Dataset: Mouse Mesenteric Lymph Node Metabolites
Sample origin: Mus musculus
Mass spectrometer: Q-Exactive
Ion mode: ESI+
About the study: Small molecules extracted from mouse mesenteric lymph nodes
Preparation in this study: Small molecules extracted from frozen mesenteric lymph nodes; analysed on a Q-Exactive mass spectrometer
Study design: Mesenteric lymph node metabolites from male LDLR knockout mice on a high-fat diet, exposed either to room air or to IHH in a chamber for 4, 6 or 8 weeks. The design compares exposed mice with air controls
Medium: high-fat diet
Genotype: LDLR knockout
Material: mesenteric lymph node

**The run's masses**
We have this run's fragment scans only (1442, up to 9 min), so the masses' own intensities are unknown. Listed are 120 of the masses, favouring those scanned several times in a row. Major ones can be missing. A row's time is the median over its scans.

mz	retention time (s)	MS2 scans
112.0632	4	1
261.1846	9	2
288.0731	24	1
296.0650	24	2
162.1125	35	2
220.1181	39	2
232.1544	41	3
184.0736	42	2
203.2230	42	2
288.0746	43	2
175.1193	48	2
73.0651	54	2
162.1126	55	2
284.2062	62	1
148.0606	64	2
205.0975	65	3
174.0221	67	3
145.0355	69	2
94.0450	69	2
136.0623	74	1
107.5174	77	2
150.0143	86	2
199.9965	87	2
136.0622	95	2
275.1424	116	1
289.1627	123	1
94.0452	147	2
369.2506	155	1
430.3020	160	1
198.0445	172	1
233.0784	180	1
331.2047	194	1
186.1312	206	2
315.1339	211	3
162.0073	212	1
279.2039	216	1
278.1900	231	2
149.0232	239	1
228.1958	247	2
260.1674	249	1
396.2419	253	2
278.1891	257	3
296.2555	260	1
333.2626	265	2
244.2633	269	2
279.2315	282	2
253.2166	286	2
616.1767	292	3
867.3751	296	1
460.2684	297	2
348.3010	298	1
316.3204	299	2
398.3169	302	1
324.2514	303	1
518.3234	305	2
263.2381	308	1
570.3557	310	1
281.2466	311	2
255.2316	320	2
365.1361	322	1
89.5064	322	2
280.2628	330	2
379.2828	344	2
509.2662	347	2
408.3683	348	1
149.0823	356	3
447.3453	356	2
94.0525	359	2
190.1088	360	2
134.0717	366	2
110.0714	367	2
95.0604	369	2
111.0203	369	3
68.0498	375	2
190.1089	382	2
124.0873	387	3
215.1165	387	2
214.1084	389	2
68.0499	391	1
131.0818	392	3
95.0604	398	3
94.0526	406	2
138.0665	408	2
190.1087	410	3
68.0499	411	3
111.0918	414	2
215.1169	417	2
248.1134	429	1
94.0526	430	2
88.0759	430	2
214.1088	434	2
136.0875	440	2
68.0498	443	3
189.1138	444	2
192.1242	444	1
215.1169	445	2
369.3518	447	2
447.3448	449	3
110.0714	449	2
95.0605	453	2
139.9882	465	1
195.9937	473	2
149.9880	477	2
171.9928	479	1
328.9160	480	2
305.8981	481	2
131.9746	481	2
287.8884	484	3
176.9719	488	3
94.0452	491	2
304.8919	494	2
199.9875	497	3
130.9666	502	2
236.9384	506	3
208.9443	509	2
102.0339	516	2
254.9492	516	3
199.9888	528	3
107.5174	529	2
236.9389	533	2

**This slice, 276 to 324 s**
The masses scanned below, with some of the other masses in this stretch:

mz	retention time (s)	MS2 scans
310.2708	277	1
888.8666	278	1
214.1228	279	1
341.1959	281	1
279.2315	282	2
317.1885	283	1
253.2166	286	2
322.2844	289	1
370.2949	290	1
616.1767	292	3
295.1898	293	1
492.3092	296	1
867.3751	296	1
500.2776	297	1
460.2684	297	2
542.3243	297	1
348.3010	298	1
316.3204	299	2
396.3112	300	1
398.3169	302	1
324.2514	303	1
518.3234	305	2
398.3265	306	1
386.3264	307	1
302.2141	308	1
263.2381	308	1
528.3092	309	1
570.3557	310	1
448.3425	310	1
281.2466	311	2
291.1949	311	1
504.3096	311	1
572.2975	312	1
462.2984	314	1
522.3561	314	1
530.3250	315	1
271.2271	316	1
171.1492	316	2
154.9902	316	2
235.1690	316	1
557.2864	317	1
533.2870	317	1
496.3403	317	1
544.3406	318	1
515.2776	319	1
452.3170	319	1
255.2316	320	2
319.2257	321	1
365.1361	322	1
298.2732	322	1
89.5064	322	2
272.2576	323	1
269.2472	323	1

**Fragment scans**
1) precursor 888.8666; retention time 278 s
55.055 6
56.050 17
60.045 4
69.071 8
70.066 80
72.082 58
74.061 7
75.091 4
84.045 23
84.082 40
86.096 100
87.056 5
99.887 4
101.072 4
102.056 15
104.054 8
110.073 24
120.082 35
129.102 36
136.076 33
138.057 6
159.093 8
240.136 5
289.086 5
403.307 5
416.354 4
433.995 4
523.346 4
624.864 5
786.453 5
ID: Fragments with one fitting formula: 102.056 C4H8NO2+, 87.056 C3H7N2O+, 86.096 C5H12N+, 84.082 C5H10N+, 84.045 C4H6NO+, 74.061 C3H8NO+, 72.082 C4H10N+, 70.066 C4H8N+, 69.071 C5H9+, 56.050 C3H6N+, 55.055 C4H7+. No confident formula. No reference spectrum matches.

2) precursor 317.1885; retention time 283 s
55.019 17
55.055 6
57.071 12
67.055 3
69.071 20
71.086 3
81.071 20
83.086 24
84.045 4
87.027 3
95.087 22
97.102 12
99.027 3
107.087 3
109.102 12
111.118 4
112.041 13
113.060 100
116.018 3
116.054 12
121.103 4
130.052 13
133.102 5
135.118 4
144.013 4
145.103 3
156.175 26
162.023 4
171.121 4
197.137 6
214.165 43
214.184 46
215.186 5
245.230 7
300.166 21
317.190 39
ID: Likely formula C15H28N2O3S ([M+H]+, ion C15H29N2O3S+). Estimated probability 0.92.
Peaks: m/z 55.019 C3H3O+ | m/z 55.055 C4H7+ | m/z 57.071 C4H9+ | m/z 69.071 C5H9+ | m/z 81.071 C6H9+ | m/z 83.086 C6H11+ | m/z 95.087 C7H11+ | m/z 97.102 C7H13+ | m/z 109.102 C8H13+ | m/z 111.118 C8H15+ | m/z 113.060 C6H9O2+ | m/z 116.054 C5H10NS+ | m/z 130.052 C8H6N2+• | m/z 133.102 C10H13+ | m/z 156.175 C10H22N+ | m/z 197.137 C12H21S+ | m/z 317.190 precursor
Structure candidates for C15H28N2O3S [M+H]+, most likely first: CCCCCCCCCC1NC(C(=O)NCC(=O)O)CS1 (in silico) 0.22 | other 0.78

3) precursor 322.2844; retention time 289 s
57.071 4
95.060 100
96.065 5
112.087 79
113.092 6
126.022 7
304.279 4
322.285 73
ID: Likely formula C19H35N3O ([M+H]+, ion C19H36N3O+). Estimated probability 1.00.
Peaks: m/z 95.060 C5H7N2+ | m/z 112.087 C5H10N3+ | m/z 322.285 precursor
Structure candidates for C19H35N3O [M+H]+, most likely first: histamine-C14:0, CCCCCCCCCCCCCC(=O)NCCc1ncc[nH]1 0.17 | other 0.83

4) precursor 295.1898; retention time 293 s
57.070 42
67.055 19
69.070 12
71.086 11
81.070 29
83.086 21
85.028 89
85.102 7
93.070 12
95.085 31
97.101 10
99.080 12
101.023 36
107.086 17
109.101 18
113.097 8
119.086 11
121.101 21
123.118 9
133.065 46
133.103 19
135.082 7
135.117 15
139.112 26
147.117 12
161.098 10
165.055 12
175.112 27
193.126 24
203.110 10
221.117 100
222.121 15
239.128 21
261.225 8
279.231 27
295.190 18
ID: Composition C17H27O4+; not identified further. Estimated probability 0.99.
Peaks: m/z 57.070 C4H9+ | m/z 67.055 C5H7+ | m/z 69.070 C5H9+ | m/z 71.086 C5H11+ | m/z 81.070 C6H9+ | m/z 83.086 C6H11+ | m/z 85.028 C4H5O2+ | m/z 85.102 C6H13+ | m/z 93.070 C7H9+ | m/z 95.085 C7H11+ | m/z 97.101 C7H13+ | m/z 99.080 C6H11O+ | m/z 101.023 C4H5O3+ | m/z 107.086 C8H11+ | m/z 109.101 C8H13+ | m/z 113.097 C7H13O+ | m/z 119.086 C9H11+ | m/z 121.101 C9H13+ | m/z 133.065 C9H9O+ | m/z 135.117 C10H15+ | m/z 139.112 C9H15O+ | m/z 147.117 C11H15+ | m/z 165.055 C9H9O3+ | m/z 175.112 C12H15O+ | m/z 221.117 C13H17O3+ (loss of C4H10O) | m/z 239.128 C13H19O4+ (loss of C4H8) | m/z 295.190 precursor

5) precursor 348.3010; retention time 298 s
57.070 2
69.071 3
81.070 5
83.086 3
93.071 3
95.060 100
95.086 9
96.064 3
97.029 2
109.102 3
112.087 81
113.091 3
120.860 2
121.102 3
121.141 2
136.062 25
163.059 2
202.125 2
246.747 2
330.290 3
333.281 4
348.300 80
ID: Likely formula C21H37N3O ([M+H]+, ion C21H38N3O+). Estimated probability 0.96.
Peaks: m/z 81.070 C6H9+ | m/z 95.060 C5H7N2+ | m/z 95.086 C7H11+ | m/z 112.087 C5H10N3+ | m/z 136.062 C7H8N2O+• | m/z 348.300 precursor

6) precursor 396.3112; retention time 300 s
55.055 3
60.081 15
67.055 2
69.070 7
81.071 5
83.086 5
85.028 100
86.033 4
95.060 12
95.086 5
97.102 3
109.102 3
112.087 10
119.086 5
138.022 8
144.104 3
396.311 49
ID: Composition C23H42NO4+; not identified further. Estimated probability 1.00. Class: Fatty Acyls.
Peaks: m/z 60.081 C3H10N+ | m/z 69.070 C5H9+ | m/z 81.071 C6H9+ | m/z 83.086 C6H11+ | m/z 85.028 C4H5O2+ | m/z 95.086 C7H11+ | m/z 119.086 C9H11+ | m/z 396.311 precursor

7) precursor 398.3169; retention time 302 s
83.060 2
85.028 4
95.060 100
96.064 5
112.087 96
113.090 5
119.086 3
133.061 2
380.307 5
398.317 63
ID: Likely formula C25H39N3O ([M+H]+, ion C25H40N3O+). Estimated probability 0.95. Class: Fatty Acyls.
Peaks: m/z 95.060 C5H7N2+ | m/z 112.087 C5H10N3+ | m/z 380.307 C25H38N3+ (loss of H2O) | m/z 398.317 precursor

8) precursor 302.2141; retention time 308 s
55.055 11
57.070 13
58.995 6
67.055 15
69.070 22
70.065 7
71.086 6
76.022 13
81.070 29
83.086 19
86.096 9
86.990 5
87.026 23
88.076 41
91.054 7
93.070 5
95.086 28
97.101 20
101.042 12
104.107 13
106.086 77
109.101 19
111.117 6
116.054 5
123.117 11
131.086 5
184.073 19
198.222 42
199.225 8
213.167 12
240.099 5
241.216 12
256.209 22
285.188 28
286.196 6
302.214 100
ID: Likely formula C16H31NO2S ([M+H]+, ion C16H32NO2S+). Estimated probability 0.86.
Peaks: m/z 55.055 C4H7+ | m/z 57.070 C4H9+ | m/z 58.995 C2H3S+ | m/z 67.055 C5H7+ | m/z 69.070 C5H9+ | m/z 70.065 C4H8N+ | m/z 71.086 C5H11+ | m/z 76.022 C2H6NS+ | m/z 81.070 C6H9+ | m/z 83.086 C6H11+ | m/z 86.096 C5H12N+ | m/z 86.990 C3H3OS+ | m/z 87.026 C4H7S+ | m/z 88.076 C4H10NO+ | m/z 91.054 C7H7+ | m/z 93.070 C7H9+ | m/z 95.086 C7H11+ | m/z 97.101 C7H13+ | m/z 101.042 C5H9S+ | m/z 104.107 C5H14NO+ | m/z 106.086 C4H12NO2+ | m/z 109.101 C8H13+ | m/z 111.117 C8H15+ | m/z 116.054 C5H10NS+ | m/z 123.117 C9H15+ | m/z 131.086 C10H11+ | m/z 198.222 C13H28N+ | m/z 213.167 C13H25S+ (loss of C3H7NO2) | m/z 241.216 C15H29O2+ (loss of CH3NS) | m/z 256.209 C15H30NS+ (loss of CH2O2) | m/z 285.188 C16H29O2S+ (loss of NH3) | m/z 302.214 precursor
Structure candidates for C16H31NO2S [M+H]+, most likely first: 2-dodecyl-1,3-thiazolidine-4-carboxylic acid, CCCCCCCCCCCCC1NC(C(=O)O)CS1 0.45 | other 0.55

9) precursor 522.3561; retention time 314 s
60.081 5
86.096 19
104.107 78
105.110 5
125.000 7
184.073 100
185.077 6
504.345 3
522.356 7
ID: [M+H]+ of LPC 18:1, C26H52NO7P (rule-based lipid annotation). Double-bond position and branching are not determined.
Peaks: m/z 60.081 C3H10N+ | m/z 86.096 C5H12N+ | m/z 104.107 C5H14NO+ | m/z 125.000 C2H6O4P+ | m/z 184.073 C5H15NO4P+ | m/z 522.356 precursor

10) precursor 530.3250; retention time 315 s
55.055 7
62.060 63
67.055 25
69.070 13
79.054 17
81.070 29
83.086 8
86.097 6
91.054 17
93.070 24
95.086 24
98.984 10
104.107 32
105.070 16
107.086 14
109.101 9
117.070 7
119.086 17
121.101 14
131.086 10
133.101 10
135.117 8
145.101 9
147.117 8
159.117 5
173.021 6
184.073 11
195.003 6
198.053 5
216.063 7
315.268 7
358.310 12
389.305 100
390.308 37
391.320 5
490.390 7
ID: Composition C27H49NO7P+; not identified further. Estimated probability 0.97. Class: Glycerophospholipids.
Peaks: m/z 55.055 C4H7+ | m/z 62.060 C2H8NO+ | m/z 67.055 C5H7+ | m/z 69.070 C5H9+ | m/z 79.054 C6H7+ | m/z 81.070 C6H9+ | m/z 83.086 C6H11+ | m/z 86.097 C5H12N+ | m/z 91.054 C7H7+ | m/z 93.070 C7H9+ | m/z 95.086 C7H11+ | m/z 98.984 H4O4P+ | m/z 104.107 C5H14NO+ | m/z 105.070 C8H9+ | m/z 107.086 C8H11+ | m/z 109.101 C8H13+ | m/z 117.070 C9H9+ | m/z 119.086 C9H11+ | m/z 121.101 C9H13+ | m/z 131.086 C10H11+ | m/z 133.101 C10H13+ | m/z 135.117 C10H15+ | m/z 145.101 C11H13+ | m/z 147.117 C11H15+ | m/z 159.117 C12H15+ | m/z 173.021 C3H10O6P+ | m/z 184.073 C5H15NO4P+ | m/z 198.053 C5H13NO5P+ | m/z 216.063 C5H15NO6P+ | m/z 315.268 C22H35O+ | m/z 358.310 C24H40NO+ | m/z 389.305 C25H41O3+ | m/z 391.320 C25H43O3+

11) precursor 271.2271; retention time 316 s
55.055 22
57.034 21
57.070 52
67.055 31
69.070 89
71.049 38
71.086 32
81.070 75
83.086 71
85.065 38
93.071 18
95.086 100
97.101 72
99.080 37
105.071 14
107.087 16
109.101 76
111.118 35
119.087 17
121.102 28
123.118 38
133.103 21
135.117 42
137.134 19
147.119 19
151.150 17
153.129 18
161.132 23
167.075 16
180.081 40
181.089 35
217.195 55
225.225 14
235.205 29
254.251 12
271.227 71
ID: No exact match. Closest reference: FA 18:2;O ([M+H]+ 297.2424), shifted by -26.0157 (-C2H2). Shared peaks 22, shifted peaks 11. Ion C16H31O3+, neutral C16H30O3. Likely change: C2H2 fewer. Treat the relationship as a lead only.
Peaks: m/z 55.055 C4H7+ | m/z 57.034 C3H5O+ | m/z 57.070 C4H9+ | m/z 67.055 C5H7+ | m/z 69.070 C5H9+ | m/z 71.049 C4H7O+ | m/z 71.086 C5H11+ | m/z 81.070 C6H9+ | m/z 83.086 C6H11+ | m/z 85.065 C5H9O+ | m/z 93.071 C7H9+ | m/z 95.086 C7H11+ | m/z 97.101 C7H13+ | m/z 99.080 C6H11O+ | m/z 107.087 C8H11+ | m/z 109.101 C8H13+ | m/z 119.087 C9H11+ | m/z 121.102 C9H13+ | m/z 135.117 C10H15+ | m/z 217.195 C16H25+ (loss of 3 H2O) | m/z 235.205 C16H27O+ (loss of 2 H2O) | m/z 271.227 precursor

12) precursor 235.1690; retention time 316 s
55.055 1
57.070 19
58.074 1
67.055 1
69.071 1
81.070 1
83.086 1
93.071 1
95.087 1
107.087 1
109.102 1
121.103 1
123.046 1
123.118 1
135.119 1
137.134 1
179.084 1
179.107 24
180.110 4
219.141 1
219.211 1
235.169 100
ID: Likely 3,5-Ditert-butyl-4-hydroxybenzaldehyde, CC(C)(C)c1cc(C=O)cc(C(C)(C)C)c1O (C15H22O2, [M+H]+). Estimated probability 0.86.
Peaks: m/z 57.070 C4H9+ (*C(C)(C)C) | m/z 81.070 C6H9+ | m/z 95.087 C7H11+ | m/z 179.107 C11H15O2+ (*c1cc(C=O)cc(C(C)(C)C)c1O) | m/z 235.169 precursor
Structure candidates for C15H22O2 [M+H]+, most likely first: 3,5-Ditert-butyl-4-hydroxybenzaldehyde, CC(C)(C)c1cc(C=O)cc(C(C)(C)C)c1O 0.86 | 3,5-Di-tert-butylsalicylaldehyde, CC(C)(C)c1cc(C=O)c(O)c(C(C)(C)C)c1 0.06 | other 0.08

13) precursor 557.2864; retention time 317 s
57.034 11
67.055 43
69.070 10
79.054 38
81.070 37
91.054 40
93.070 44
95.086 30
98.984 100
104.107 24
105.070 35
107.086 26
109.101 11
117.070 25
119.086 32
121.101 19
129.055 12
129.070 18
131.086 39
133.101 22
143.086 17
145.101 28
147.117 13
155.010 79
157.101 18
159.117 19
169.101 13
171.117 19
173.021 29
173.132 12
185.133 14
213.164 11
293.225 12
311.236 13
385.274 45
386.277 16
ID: A weak lead: LPG 22:6, C28H45O9P, [M+H]+. Estimated probability 0.63.
Peaks: m/z 57.034 C3H5O+ | m/z 67.055 C5H7+ | m/z 69.070 C5H9+ | m/z 79.054 C6H7+ | m/z 81.070 C6H9+ | m/z 91.054 C7H7+ | m/z 93.070 C7H9+ | m/z 95.086 C7H11+ | m/z 98.984 H4O4P+ | m/z 105.070 C8H9+ | m/z 107.086 C8H11+ | m/z 109.101 C8H13+ | m/z 117.070 C9H9+ | m/z 119.086 C9H11+ | m/z 121.101 C9H13+ | m/z 129.055 C6H9O3+ | m/z 129.070 C10H9+ | m/z 131.086 C10H11+ | m/z 133.101 C10H13+ | m/z 143.086 C11H11+ | m/z 145.101 C11H13+ | m/z 147.117 C11H15+ | m/z 155.010 C3H8O5P+ | m/z 157.101 C12H13+ | m/z 159.117 C12H15+ | m/z 169.101 C13H13+ | m/z 171.117 C13H15+ | m/z 173.021 C3H10O6P+ | m/z 173.132 C13H17+ | m/z 185.133 C14H17+ | m/z 213.164 C16H21+

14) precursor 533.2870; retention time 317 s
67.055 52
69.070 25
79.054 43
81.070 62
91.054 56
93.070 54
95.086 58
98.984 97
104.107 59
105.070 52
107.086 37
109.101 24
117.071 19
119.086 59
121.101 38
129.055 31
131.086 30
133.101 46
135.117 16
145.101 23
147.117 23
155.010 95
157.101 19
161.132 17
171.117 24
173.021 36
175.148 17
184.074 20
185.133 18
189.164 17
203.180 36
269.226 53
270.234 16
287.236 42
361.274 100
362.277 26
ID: A weak lead: LPG 20:4, C26H45O9P, [M+H]+. Estimated probability 0.62.
Peaks: m/z 67.055 C5H7+ | m/z 69.070 C5H9+ | m/z 79.054 C6H7+ | m/z 81.070 C6H9+ | m/z 91.054 C7H7+ | m/z 93.070 C7H9+ | m/z 95.086 C7H11+ | m/z 98.984 H4O4P+ | m/z 105.070 C8H9+ | m/z 107.086 C8H11+ | m/z 109.101 C8H13+ | m/z 119.086 C9H11+ | m/z 121.101 C9H13+ | m/z 129.055 C6H9O3+ | m/z 131.086 C10H11+ | m/z 133.101 C10H13+ | m/z 135.117 C10H15+ | m/z 145.101 C11H13+ | m/z 147.117 C11H15+ | m/z 155.010 C3H8O5P+ | m/z 157.101 C12H13+ | m/z 161.132 C12H17+ | m/z 171.117 C13H15+ | m/z 173.021 C3H10O6P+ | m/z 175.148 C13H19+ | m/z 185.133 C14H17+ | m/z 189.164 C14H21+ | m/z 203.180 C15H23+ | m/z 269.226 C20H29+ | m/z 270.234 C20H30+• | m/z 287.236 C20H31O+ | m/z 361.274 C23H37O3+

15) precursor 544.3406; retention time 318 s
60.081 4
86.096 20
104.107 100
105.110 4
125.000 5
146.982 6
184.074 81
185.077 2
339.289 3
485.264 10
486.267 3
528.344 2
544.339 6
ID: Elutes with scan 9, and together they fit one molecule, C26H52NO7P, as [M+H]+ there and [M+Na]+ here. Without that clue: A weak lead: LPC 20:4, C28H50NO7P, [M+H]+. Estimated probability 0.61.
Peaks: m/z 60.081 C3H10N+ | m/z 86.096 C5H12N+ | m/z 104.107 C5H14NO+ | m/z 125.000 C2H6O4P+ | m/z 184.074 C5H15NO4P+ | m/z 485.264 C25H42O7P+ (loss of C3H9N) | m/z 544.339 precursor

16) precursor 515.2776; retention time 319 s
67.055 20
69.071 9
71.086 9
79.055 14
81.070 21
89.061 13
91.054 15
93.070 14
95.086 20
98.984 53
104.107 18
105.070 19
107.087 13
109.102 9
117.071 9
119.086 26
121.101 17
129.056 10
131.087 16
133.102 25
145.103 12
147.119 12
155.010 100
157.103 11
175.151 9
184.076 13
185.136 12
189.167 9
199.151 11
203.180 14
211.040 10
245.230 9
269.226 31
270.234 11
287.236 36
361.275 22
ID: Elutes with scan 14, and together they fit one molecule, C26H45O9P, as [M+H]+ there and [M+H-H2O]+ here. So this ion is probably C26H44O8P+.
Peaks: m/z 67.055 C5H7+ | m/z 69.071 C5H9+ | m/z 71.086 C5H11+ | m/z 79.055 C6H7+ | m/z 81.070 C6H9+ | m/z 89.061 C4H9O2+ | m/z 91.054 C7H7+ | m/z 93.070 C7H9+ | m/z 95.086 C7H11+ | m/z 98.984 H4O4P+ | m/z 105.070 C8H9+ | m/z 109.102 C8H13+ | m/z 119.086 C9H11+ | m/z 121.101 C9H13+ | m/z 133.102 C10H13+ | m/z 155.010 C3H8O5P+ | m/z 203.180 C15H23+ | m/z 211.040 C13H7O3+ | m/z 269.226 C20H29+ | m/z 270.234 C20H30+• | m/z 287.236 C20H31O+ | m/z 361.275 C23H37O3+

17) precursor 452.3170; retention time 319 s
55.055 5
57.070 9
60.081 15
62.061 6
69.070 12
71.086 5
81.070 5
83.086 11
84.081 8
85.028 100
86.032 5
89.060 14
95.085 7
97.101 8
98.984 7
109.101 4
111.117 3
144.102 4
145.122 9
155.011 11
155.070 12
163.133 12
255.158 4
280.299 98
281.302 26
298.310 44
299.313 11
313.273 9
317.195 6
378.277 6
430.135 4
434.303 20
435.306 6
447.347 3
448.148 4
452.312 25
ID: A weak lead: LPE O-17:1, C22H46NO6P, [M+H]+. Estimated probability 0.58.
Peaks: m/z 55.055 C4H7+ | m/z 57.070 C4H9+ | m/z 60.081 C3H10N+ | m/z 62.061 C2H8NO+ | m/z 69.070 C5H9+ | m/z 71.086 C5H11+ | m/z 81.070 C6H9+ | m/z 83.086 C6H11+ | m/z 84.081 C5H10N+ | m/z 85.028 C4H5O2+ | m/z 95.085 C7H11+ | m/z 97.101 C7H13+ | m/z 98.984 H4O4P+ | m/z 109.101 C8H13+ | m/z 145.122 C8H17O2+ | m/z 155.011 C3H8O5P+ | m/z 155.070 C8H11O3+ | m/z 163.133 C8H19O3+ | m/z 280.299 C19H38N+ | m/z 298.310 C19H40NO+ | m/z 313.273 C19H37O3+ | m/z 378.277 C19H41NO4P+ (loss of C3H6O2) | m/z 434.303 C22H45NO5P+ (loss of H2O) | m/z 452.312 precursor

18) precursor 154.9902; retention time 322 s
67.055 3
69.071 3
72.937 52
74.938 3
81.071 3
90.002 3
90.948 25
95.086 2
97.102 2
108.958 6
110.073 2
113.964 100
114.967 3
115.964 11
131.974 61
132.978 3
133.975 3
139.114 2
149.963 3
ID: Reads as inorganic or metal-containing ion. Estimated probability 0.80.

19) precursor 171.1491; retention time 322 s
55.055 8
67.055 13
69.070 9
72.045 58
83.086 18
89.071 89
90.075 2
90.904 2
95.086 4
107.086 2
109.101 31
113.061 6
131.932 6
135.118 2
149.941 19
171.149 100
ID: Likely formula C9H18N2O ([M+H]+, ion C9H19N2O+). Estimated probability 0.81.
Peaks: m/z 55.055 C4H7+ | m/z 67.055 C5H7+ | m/z 69.070 C5H9+ | m/z 72.045 C3H6NO+ (loss of C6H13N) | m/z 83.086 C6H11+ (loss of C3H8N2O) | m/z 89.071 C3H9N2O+ (loss of C6H10) | m/z 109.101 C8H13+ (loss of CH6N2O) | m/z 171.149 precursor
Structure candidates for C9H18N2O [M+H]+, most likely first: 3-Cyclohexyl-1,1-dimethylurea, CN(C)C(=O)NC1CCCCC1 0.23 | 2-amino-N-cyclohexylpropanamide, CC(N)C(=O)NC1CCCCC1 0.07 | other 0.70

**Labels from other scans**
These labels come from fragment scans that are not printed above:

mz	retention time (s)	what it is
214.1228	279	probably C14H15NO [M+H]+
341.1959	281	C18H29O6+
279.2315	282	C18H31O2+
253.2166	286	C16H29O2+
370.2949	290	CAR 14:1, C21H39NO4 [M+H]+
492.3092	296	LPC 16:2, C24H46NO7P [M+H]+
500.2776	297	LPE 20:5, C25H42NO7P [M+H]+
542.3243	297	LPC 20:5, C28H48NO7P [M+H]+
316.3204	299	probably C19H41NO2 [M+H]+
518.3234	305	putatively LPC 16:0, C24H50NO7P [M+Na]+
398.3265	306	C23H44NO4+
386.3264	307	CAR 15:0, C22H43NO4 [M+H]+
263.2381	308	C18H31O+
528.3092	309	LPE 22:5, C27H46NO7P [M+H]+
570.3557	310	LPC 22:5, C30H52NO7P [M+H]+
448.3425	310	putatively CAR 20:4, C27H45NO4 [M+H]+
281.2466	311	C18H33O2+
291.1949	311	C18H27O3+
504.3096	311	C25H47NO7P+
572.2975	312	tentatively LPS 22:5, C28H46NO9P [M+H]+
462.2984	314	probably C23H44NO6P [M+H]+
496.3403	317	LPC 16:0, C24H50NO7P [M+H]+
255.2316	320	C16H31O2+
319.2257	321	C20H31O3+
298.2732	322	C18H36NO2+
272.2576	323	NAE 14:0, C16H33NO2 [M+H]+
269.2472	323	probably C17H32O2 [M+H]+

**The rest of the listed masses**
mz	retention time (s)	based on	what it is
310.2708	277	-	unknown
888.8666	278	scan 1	unknown
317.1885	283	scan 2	probably C15H28N2O3S [M+H]+
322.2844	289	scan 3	probably C19H35N3O [M+H]+
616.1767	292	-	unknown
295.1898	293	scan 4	C17H27O4+
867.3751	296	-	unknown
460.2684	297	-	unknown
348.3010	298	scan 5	probably C21H37N3O [M+H]+
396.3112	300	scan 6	C23H42NO4+
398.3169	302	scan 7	probably C25H39N3O [M+H]+
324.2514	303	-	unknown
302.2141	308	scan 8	probably C16H31NO2S [M+H]+
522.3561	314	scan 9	LPC 18:1, C26H52NO7P [M+H]+
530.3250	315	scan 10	C27H49NO7P+
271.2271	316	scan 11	probably C16H30O3 [M+H]+
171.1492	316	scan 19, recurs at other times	probably C9H18N2O [M+H]+ (perhaps background, or a peak's tail)
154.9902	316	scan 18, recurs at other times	probably an inorganic or metal-containing ion (perhaps background, or a peak's tail)
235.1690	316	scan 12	likely 3,5-Ditert-butyl-4-hydroxybenzaldehyde, C15H22O2 [M+H]+, usually a lab contaminant
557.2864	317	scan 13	tentatively LPG 22:6, C28H45O9P [M+H]+
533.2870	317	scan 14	tentatively LPG 20:4, C26H45O9P [M+H]+
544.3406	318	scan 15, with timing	tentatively LPC 20:4, C28H50NO7P [M+H]+, though it may just be [M+Na]+ of the molecule that gives 522.3561 (LPC 18:1)
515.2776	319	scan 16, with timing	probably [M+H-H2O]+ of the molecule that gives 533.2870 (tentatively LPG 20:4)
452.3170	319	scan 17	tentatively LPE O-17:1, C22H46NO6P [M+H]+
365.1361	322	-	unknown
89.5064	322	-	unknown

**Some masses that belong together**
- At 317 s, 2 masses probably come from one molecule, tentatively LPG 20:4 (C26H45O9P): 533.2870 [M+H]+ and 515.2776 [M+H-H2O]+.